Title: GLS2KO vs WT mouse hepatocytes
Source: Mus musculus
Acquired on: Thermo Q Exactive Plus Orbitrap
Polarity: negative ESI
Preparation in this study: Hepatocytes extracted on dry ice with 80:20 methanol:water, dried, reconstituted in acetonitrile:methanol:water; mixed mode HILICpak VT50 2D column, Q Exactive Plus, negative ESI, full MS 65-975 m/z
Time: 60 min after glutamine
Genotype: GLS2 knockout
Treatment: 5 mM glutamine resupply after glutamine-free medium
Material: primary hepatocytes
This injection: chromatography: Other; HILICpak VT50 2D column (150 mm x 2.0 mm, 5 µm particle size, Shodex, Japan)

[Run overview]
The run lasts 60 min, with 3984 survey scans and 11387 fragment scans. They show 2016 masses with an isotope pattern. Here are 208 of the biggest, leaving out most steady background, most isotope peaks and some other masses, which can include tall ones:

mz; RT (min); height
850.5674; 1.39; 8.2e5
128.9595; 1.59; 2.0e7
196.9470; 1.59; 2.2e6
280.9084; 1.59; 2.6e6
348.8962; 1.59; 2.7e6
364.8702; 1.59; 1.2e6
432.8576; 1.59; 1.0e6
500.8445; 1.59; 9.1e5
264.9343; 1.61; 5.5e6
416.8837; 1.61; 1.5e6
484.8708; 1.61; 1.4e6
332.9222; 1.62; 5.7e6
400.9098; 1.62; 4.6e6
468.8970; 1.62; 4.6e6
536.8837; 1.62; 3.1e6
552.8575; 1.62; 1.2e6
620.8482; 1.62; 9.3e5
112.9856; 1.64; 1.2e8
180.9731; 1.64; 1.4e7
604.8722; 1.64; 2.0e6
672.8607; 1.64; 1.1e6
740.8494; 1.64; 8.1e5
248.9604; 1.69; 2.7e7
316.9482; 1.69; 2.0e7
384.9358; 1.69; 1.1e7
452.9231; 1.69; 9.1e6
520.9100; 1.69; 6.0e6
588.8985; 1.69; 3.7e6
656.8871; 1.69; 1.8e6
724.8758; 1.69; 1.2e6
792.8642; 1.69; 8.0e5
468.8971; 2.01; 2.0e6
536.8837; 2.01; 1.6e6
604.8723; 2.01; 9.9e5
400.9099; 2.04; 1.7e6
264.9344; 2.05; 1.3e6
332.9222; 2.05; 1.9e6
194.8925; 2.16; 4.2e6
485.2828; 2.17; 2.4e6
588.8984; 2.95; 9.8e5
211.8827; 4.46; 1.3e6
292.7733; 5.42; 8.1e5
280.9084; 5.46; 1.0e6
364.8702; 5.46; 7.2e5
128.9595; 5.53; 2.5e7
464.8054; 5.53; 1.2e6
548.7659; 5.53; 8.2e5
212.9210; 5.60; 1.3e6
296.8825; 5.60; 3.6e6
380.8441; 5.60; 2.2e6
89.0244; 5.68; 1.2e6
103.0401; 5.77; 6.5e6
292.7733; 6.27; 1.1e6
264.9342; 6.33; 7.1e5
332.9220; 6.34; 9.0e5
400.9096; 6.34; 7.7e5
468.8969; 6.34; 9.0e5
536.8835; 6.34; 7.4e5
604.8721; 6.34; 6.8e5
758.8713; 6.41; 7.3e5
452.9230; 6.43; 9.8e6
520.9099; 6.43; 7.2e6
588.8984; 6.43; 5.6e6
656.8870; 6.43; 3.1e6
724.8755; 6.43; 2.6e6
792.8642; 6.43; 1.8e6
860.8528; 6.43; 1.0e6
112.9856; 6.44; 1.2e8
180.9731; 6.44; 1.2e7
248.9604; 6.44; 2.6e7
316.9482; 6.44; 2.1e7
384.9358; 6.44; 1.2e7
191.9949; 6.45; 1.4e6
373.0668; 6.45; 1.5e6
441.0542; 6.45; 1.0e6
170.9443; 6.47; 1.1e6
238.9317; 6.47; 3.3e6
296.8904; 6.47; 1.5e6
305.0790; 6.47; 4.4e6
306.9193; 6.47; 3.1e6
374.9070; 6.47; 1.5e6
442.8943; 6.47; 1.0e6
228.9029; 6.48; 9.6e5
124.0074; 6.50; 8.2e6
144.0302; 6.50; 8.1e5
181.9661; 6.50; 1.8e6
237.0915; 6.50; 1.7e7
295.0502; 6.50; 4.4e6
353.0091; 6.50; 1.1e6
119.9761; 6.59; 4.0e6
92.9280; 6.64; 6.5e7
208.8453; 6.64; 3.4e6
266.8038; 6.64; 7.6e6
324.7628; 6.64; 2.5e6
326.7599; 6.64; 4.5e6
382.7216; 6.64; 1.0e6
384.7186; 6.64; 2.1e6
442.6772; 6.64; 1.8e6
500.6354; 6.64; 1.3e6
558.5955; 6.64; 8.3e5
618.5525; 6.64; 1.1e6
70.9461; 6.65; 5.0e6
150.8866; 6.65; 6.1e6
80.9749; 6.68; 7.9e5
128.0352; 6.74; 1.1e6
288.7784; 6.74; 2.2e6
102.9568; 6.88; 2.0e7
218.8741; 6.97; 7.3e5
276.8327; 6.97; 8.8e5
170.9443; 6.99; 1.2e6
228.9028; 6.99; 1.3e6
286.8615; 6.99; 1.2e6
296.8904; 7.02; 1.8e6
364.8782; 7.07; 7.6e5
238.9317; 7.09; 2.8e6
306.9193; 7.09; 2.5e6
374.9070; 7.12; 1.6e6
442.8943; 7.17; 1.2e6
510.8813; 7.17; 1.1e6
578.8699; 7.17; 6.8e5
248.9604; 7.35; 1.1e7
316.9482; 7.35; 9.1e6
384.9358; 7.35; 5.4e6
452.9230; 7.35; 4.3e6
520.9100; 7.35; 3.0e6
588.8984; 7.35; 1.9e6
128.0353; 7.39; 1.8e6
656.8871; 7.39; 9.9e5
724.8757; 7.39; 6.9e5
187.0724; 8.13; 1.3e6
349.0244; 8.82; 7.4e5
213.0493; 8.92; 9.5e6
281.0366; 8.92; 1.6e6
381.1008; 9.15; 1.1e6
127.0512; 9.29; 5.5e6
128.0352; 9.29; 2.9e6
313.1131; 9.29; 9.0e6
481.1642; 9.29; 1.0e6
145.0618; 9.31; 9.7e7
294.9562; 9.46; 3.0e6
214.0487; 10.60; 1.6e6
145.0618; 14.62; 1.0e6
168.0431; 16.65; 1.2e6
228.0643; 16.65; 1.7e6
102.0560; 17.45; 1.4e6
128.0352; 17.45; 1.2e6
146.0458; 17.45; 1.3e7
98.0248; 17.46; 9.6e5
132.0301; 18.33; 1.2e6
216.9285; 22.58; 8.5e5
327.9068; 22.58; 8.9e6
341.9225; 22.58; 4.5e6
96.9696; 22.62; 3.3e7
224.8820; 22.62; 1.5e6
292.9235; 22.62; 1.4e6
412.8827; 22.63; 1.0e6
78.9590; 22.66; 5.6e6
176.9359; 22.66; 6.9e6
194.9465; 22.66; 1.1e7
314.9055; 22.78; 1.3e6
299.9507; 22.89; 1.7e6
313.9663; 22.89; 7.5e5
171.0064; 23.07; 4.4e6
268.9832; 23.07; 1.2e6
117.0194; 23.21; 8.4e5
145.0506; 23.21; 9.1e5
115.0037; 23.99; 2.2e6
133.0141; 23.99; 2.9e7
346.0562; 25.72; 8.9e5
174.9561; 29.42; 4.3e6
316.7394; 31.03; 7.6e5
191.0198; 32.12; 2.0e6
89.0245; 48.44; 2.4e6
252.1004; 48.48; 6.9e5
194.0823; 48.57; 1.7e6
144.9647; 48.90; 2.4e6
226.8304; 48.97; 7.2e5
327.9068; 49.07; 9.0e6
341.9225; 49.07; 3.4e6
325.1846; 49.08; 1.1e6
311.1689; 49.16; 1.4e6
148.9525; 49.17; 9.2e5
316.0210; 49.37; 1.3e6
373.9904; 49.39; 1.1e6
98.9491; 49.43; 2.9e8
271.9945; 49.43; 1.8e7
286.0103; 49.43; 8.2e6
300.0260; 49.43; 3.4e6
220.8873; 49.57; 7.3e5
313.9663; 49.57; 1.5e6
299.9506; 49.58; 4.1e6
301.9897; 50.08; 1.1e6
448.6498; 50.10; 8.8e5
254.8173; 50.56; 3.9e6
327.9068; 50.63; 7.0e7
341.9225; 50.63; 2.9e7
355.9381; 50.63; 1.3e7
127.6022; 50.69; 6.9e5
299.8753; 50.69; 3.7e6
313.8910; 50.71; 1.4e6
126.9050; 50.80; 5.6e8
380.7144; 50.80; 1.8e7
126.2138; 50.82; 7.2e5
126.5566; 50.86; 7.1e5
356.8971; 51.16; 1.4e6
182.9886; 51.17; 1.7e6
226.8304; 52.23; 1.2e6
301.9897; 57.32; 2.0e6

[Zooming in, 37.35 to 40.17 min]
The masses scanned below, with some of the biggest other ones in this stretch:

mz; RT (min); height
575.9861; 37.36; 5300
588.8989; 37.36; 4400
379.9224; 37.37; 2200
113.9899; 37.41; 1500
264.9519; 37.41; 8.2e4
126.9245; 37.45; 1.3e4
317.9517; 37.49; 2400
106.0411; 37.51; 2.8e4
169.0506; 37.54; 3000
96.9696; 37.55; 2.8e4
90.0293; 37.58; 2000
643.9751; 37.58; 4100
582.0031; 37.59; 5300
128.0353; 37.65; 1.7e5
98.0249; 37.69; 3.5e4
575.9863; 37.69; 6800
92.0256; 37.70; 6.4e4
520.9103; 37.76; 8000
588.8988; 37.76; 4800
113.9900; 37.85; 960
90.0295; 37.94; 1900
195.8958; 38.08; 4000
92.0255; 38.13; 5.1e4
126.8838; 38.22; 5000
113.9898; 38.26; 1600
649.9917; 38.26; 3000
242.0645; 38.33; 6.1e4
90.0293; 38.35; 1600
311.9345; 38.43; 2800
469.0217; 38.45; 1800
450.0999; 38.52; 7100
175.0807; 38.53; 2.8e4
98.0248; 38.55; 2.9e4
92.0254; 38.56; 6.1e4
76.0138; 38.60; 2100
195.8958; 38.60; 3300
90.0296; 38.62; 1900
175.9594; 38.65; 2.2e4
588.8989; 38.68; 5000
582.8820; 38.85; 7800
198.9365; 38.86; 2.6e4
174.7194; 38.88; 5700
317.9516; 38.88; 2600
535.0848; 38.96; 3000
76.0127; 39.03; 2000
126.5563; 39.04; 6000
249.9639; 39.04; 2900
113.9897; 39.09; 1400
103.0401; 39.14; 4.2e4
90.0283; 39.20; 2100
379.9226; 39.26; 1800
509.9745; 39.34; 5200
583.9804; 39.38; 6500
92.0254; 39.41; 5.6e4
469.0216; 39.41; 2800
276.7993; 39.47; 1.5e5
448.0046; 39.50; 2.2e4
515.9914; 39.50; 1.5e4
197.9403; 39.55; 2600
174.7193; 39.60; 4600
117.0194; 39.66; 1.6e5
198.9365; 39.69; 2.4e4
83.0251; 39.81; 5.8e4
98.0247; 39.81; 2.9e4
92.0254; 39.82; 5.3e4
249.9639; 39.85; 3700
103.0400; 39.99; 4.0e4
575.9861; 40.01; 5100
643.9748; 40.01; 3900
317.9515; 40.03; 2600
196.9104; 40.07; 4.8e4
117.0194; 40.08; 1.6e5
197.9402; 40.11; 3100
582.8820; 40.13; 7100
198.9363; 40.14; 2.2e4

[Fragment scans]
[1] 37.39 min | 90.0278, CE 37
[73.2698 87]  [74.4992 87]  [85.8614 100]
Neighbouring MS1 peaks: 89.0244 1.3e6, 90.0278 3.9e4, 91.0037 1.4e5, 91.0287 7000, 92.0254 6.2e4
Best ion formula, uncertain: C3H5O3-. The selected precursor is its M+1 isotope peak.

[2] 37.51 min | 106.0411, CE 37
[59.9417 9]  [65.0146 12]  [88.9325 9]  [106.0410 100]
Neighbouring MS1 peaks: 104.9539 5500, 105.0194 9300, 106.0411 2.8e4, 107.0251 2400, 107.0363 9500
Best ion formula, uncertain: C5H4N3-.

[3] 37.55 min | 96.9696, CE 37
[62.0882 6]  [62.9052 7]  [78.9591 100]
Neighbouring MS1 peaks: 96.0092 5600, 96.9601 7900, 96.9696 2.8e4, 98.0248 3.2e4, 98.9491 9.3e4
Best ion formula, uncertain: CH2ClO3-.
Chance of each structure for CH3ClO3 [M-H]-: 0.27 chloromethanetriol, OC(O)(O)Cl | 0.73 not listed
Peaks: 78.9591 CClO2-

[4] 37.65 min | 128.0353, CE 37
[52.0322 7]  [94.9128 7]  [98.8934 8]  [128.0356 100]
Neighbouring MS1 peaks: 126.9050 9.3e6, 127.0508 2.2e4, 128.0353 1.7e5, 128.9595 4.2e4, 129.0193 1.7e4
Best ion formula, uncertain: C5H6NO3-.

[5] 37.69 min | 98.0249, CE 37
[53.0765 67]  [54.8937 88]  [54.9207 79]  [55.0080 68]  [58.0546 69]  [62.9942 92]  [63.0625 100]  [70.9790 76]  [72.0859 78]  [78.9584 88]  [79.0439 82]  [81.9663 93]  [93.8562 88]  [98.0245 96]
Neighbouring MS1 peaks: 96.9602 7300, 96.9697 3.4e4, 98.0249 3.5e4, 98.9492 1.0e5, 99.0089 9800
Best ion formula, uncertain: C4H4NO2-. Much of the strong signal is not assigned to this ion.

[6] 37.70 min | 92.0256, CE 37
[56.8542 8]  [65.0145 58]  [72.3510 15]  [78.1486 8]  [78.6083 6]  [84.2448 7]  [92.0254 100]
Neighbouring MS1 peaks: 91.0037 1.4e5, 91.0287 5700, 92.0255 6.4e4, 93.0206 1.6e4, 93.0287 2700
Best ion formula, uncertain: C4H2N3-. May be an in-source fragment.
Peaks: 65.0145 C3HN2- | 92.0254 C4H2N3- (precursor)

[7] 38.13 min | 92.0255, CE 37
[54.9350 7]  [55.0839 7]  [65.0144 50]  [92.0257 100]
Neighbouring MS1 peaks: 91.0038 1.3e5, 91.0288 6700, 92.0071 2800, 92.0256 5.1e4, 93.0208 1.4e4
Composition C4H2N3-; not identified further. May be an in-source fragment.
Peaks: 65.0144 C3HN2- | 92.0257 C4H2N3- (precursor)

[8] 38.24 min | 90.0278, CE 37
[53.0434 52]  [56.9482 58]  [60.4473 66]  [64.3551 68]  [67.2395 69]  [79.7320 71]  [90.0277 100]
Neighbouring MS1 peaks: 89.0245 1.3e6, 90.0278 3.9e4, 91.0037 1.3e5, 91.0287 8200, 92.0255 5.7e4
Best ion formula, uncertain: C3H5O3-. The selected precursor is its M+1 isotope peak.

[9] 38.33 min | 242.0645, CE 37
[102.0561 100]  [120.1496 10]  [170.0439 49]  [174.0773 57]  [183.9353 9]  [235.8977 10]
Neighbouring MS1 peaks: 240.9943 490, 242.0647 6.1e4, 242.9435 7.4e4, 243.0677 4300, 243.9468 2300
Likely formula C7H13NO4 ([M-H+HCOONa]-, ion C8H13NNaO6-). Another ion of the same compound would help confirm this.
Peaks: 102.0561 C4H8NO2- | 170.0439 C5H9NNaO4- | 174.0773 C7H12NO4-

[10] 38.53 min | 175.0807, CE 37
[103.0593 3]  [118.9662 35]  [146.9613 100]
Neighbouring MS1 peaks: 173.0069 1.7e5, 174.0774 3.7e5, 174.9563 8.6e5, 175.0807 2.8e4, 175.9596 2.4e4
Composition C7H12NO4-; not identified further. The selected precursor is its M+1 isotope peak. The spectrum may be mixed.

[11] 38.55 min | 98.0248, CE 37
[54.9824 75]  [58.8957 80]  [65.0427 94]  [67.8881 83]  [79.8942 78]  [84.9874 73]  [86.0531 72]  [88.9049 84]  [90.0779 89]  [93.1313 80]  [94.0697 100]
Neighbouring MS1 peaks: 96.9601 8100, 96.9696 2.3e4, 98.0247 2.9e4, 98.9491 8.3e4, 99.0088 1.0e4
Best ion formula, uncertain: C4H4NO2-. Much of the strong signal is not assigned to this ion.

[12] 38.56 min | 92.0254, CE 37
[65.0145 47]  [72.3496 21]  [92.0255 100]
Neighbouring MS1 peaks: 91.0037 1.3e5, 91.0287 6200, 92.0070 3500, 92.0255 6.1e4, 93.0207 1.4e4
Best ion formula, uncertain: C4H2N3-. May be an in-source fragment.
Peaks: 65.0145 C3HN2- | 92.0255 C4H2N3- (precursor)

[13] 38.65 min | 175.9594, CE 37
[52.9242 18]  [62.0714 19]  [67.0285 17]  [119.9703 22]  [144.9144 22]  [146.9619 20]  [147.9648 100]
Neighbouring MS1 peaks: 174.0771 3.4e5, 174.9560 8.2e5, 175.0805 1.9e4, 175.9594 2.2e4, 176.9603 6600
Likely inorganic or metal-containing ion.

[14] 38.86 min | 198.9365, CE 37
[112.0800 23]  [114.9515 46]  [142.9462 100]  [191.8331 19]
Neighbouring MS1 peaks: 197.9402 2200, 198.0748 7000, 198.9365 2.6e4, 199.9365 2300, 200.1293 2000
Likely inorganic or metal-containing ion.

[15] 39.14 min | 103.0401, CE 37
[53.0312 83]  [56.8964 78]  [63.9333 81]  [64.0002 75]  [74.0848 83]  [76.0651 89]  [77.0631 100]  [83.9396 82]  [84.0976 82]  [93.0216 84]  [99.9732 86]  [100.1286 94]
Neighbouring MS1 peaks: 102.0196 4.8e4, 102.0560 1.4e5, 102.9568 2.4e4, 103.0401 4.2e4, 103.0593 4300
Composition C4H7O3-; not identified further. Much of the strong signal is not assigned to this ion.

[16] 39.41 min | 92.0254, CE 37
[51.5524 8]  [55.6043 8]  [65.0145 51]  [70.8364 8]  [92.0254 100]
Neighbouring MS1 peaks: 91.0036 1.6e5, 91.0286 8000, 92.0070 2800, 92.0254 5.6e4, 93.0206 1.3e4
Best ion formula, uncertain: C4H2N3-. May be an in-source fragment.
Peaks: 65.0145 C3HN2- | 92.0254 C4H2N3- (precursor)

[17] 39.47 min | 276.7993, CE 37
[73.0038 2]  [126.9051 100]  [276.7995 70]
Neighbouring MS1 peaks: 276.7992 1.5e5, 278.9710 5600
Likely inorganic or metal-containing ion.

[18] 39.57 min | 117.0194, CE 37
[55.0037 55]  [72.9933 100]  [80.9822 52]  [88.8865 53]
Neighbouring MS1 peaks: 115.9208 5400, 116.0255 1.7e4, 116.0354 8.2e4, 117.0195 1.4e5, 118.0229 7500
Likely formula C4H6O4 ([M-H]-, ion C4H5O4-). Much of the strong signal is not assigned to this ion.

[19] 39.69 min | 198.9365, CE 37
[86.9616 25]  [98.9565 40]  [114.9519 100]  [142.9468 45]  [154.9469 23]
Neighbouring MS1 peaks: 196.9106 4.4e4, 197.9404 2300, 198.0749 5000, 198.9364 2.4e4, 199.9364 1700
Likely inorganic or metal-containing ion.

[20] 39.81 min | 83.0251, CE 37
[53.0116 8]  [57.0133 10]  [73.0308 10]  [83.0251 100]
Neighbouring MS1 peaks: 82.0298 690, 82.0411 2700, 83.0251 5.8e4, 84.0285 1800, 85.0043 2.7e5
Likely formula C3H4N2O ([M-H]-, ion C3H3N2O-).

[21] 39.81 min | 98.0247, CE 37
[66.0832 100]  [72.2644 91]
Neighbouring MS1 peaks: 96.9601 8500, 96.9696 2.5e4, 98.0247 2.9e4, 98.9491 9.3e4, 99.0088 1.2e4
Best ion formula, uncertain: C4H4NO2-. Another ion of the same compound would help confirm this. Much of the strong signal is not assigned to this ion.

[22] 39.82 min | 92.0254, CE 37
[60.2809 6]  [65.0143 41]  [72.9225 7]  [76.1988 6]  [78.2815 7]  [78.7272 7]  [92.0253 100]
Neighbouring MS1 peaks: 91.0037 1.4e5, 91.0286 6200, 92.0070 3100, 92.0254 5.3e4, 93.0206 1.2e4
Best ion formula, uncertain: C4H2N3-. May be an in-source fragment.
Peaks: 65.0143 C3HN2- | 92.0253 C4H2N3- (precursor)

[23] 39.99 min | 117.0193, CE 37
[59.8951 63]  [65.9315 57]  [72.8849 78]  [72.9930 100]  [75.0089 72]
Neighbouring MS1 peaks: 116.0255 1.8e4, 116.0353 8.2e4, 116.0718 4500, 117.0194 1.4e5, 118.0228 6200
Likely formula C4H6O4 ([M-H]-, ion C4H5O4-). Much of the strong signal is not assigned to this ion.

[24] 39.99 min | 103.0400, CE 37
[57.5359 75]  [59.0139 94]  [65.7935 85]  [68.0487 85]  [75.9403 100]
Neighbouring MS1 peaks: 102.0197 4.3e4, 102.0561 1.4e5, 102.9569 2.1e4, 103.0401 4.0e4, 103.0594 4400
Composition C4H7O3-; not identified further. Much of the strong signal is not assigned to this ion.

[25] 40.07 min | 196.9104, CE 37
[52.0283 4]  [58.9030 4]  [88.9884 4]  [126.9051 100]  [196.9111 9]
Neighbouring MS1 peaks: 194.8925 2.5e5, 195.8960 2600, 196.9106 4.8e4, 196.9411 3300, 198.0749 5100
Likely inorganic or metal-containing ion.

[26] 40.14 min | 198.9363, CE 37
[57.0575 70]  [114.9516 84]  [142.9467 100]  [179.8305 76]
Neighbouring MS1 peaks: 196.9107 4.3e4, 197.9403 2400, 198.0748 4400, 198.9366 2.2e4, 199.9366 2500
Likely inorganic or metal-containing ion.

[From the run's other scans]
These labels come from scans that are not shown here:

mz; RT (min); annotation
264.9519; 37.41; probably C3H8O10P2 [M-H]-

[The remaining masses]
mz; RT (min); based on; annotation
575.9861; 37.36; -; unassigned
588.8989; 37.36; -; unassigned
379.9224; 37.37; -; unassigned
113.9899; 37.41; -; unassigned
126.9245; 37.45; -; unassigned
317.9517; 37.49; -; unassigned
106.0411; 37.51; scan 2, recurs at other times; tentatively C5H4N3- (perhaps background, or a peak's tail)
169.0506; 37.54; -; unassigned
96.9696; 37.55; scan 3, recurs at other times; tentatively CH2ClO3- (perhaps background, or a peak's tail)
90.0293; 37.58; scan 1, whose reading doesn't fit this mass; unassigned
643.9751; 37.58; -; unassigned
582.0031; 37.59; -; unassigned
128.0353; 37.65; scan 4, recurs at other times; tentatively C5H6NO3- (perhaps background, or a peak's tail)
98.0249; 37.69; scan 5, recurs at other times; tentatively C4H4NO2- (the spectrum may be mixed) (perhaps background, or a peak's tail)
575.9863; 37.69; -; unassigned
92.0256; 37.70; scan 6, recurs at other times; tentatively C4H2N3- (perhaps background, or a peak's tail)
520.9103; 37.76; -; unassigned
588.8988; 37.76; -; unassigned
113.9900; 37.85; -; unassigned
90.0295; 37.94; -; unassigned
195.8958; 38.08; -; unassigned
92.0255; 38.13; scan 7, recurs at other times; C4H2N3- (perhaps background, or a peak's tail)
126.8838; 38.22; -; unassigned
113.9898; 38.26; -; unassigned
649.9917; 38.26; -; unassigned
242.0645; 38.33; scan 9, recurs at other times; probably C7H13NO4 [M-H+HCOONa]- (perhaps background, or a peak's tail)
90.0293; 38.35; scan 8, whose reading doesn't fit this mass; unassigned
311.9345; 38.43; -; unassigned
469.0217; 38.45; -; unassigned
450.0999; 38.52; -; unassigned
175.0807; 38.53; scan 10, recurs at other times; perhaps an isotope peak of C7H12NO4- (perhaps background, or a peak's tail)
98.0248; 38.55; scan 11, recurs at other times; tentatively C4H4NO2- (the spectrum may be mixed) (perhaps background, or a peak's tail)
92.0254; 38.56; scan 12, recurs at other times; tentatively C4H2N3- (perhaps background, or a peak's tail)
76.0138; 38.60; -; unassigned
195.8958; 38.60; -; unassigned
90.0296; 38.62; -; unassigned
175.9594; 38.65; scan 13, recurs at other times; probably an inorganic or metal-containing ion (perhaps background, or a peak's tail)
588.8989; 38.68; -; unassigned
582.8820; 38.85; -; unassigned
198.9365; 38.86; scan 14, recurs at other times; probably an inorganic or metal-containing ion (perhaps background, or a peak's tail)
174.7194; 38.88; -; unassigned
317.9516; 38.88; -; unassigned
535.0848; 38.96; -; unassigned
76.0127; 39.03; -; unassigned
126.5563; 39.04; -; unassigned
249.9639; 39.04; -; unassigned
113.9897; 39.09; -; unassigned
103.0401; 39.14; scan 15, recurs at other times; probably C4H7O3- (the spectrum may be mixed) (perhaps background, or a peak's tail)
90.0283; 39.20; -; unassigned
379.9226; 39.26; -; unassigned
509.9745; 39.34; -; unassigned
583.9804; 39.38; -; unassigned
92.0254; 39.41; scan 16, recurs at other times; tentatively C4H2N3- (perhaps background, or a peak's tail)
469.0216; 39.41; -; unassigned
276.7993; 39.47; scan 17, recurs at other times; probably an inorganic or metal-containing ion (perhaps background, or a peak's tail)
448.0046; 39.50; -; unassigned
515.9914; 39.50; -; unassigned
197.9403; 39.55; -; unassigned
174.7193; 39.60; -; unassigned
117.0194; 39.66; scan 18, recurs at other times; probably C4H6O4 [M-H]- (the spectrum may be mixed) (perhaps background, or a peak's tail)
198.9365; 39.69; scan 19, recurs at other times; probably an inorganic or metal-containing ion (perhaps background, or a peak's tail)
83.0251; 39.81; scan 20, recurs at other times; probably C3H4N2O [M-H]- (perhaps background, or a peak's tail)
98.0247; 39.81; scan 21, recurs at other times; tentatively C4H4NO2- (the spectrum may be mixed) (perhaps background, or a peak's tail)
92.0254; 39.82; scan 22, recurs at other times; tentatively C4H2N3- (perhaps background, or a peak's tail)
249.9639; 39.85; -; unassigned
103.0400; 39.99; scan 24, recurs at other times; probably C4H7O3- (the spectrum may be mixed) (perhaps background, or a peak's tail)
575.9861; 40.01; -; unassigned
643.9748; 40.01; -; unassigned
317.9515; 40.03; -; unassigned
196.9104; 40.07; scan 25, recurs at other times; probably an inorganic or metal-containing ion (perhaps background, or a peak's tail)
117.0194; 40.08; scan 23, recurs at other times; probably C4H6O4 [M-H]- (the spectrum may be mixed) (perhaps background, or a peak's tail)
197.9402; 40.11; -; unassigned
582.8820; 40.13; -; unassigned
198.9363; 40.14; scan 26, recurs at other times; probably an inorganic or metal-containing ion (perhaps background, or a peak's tail)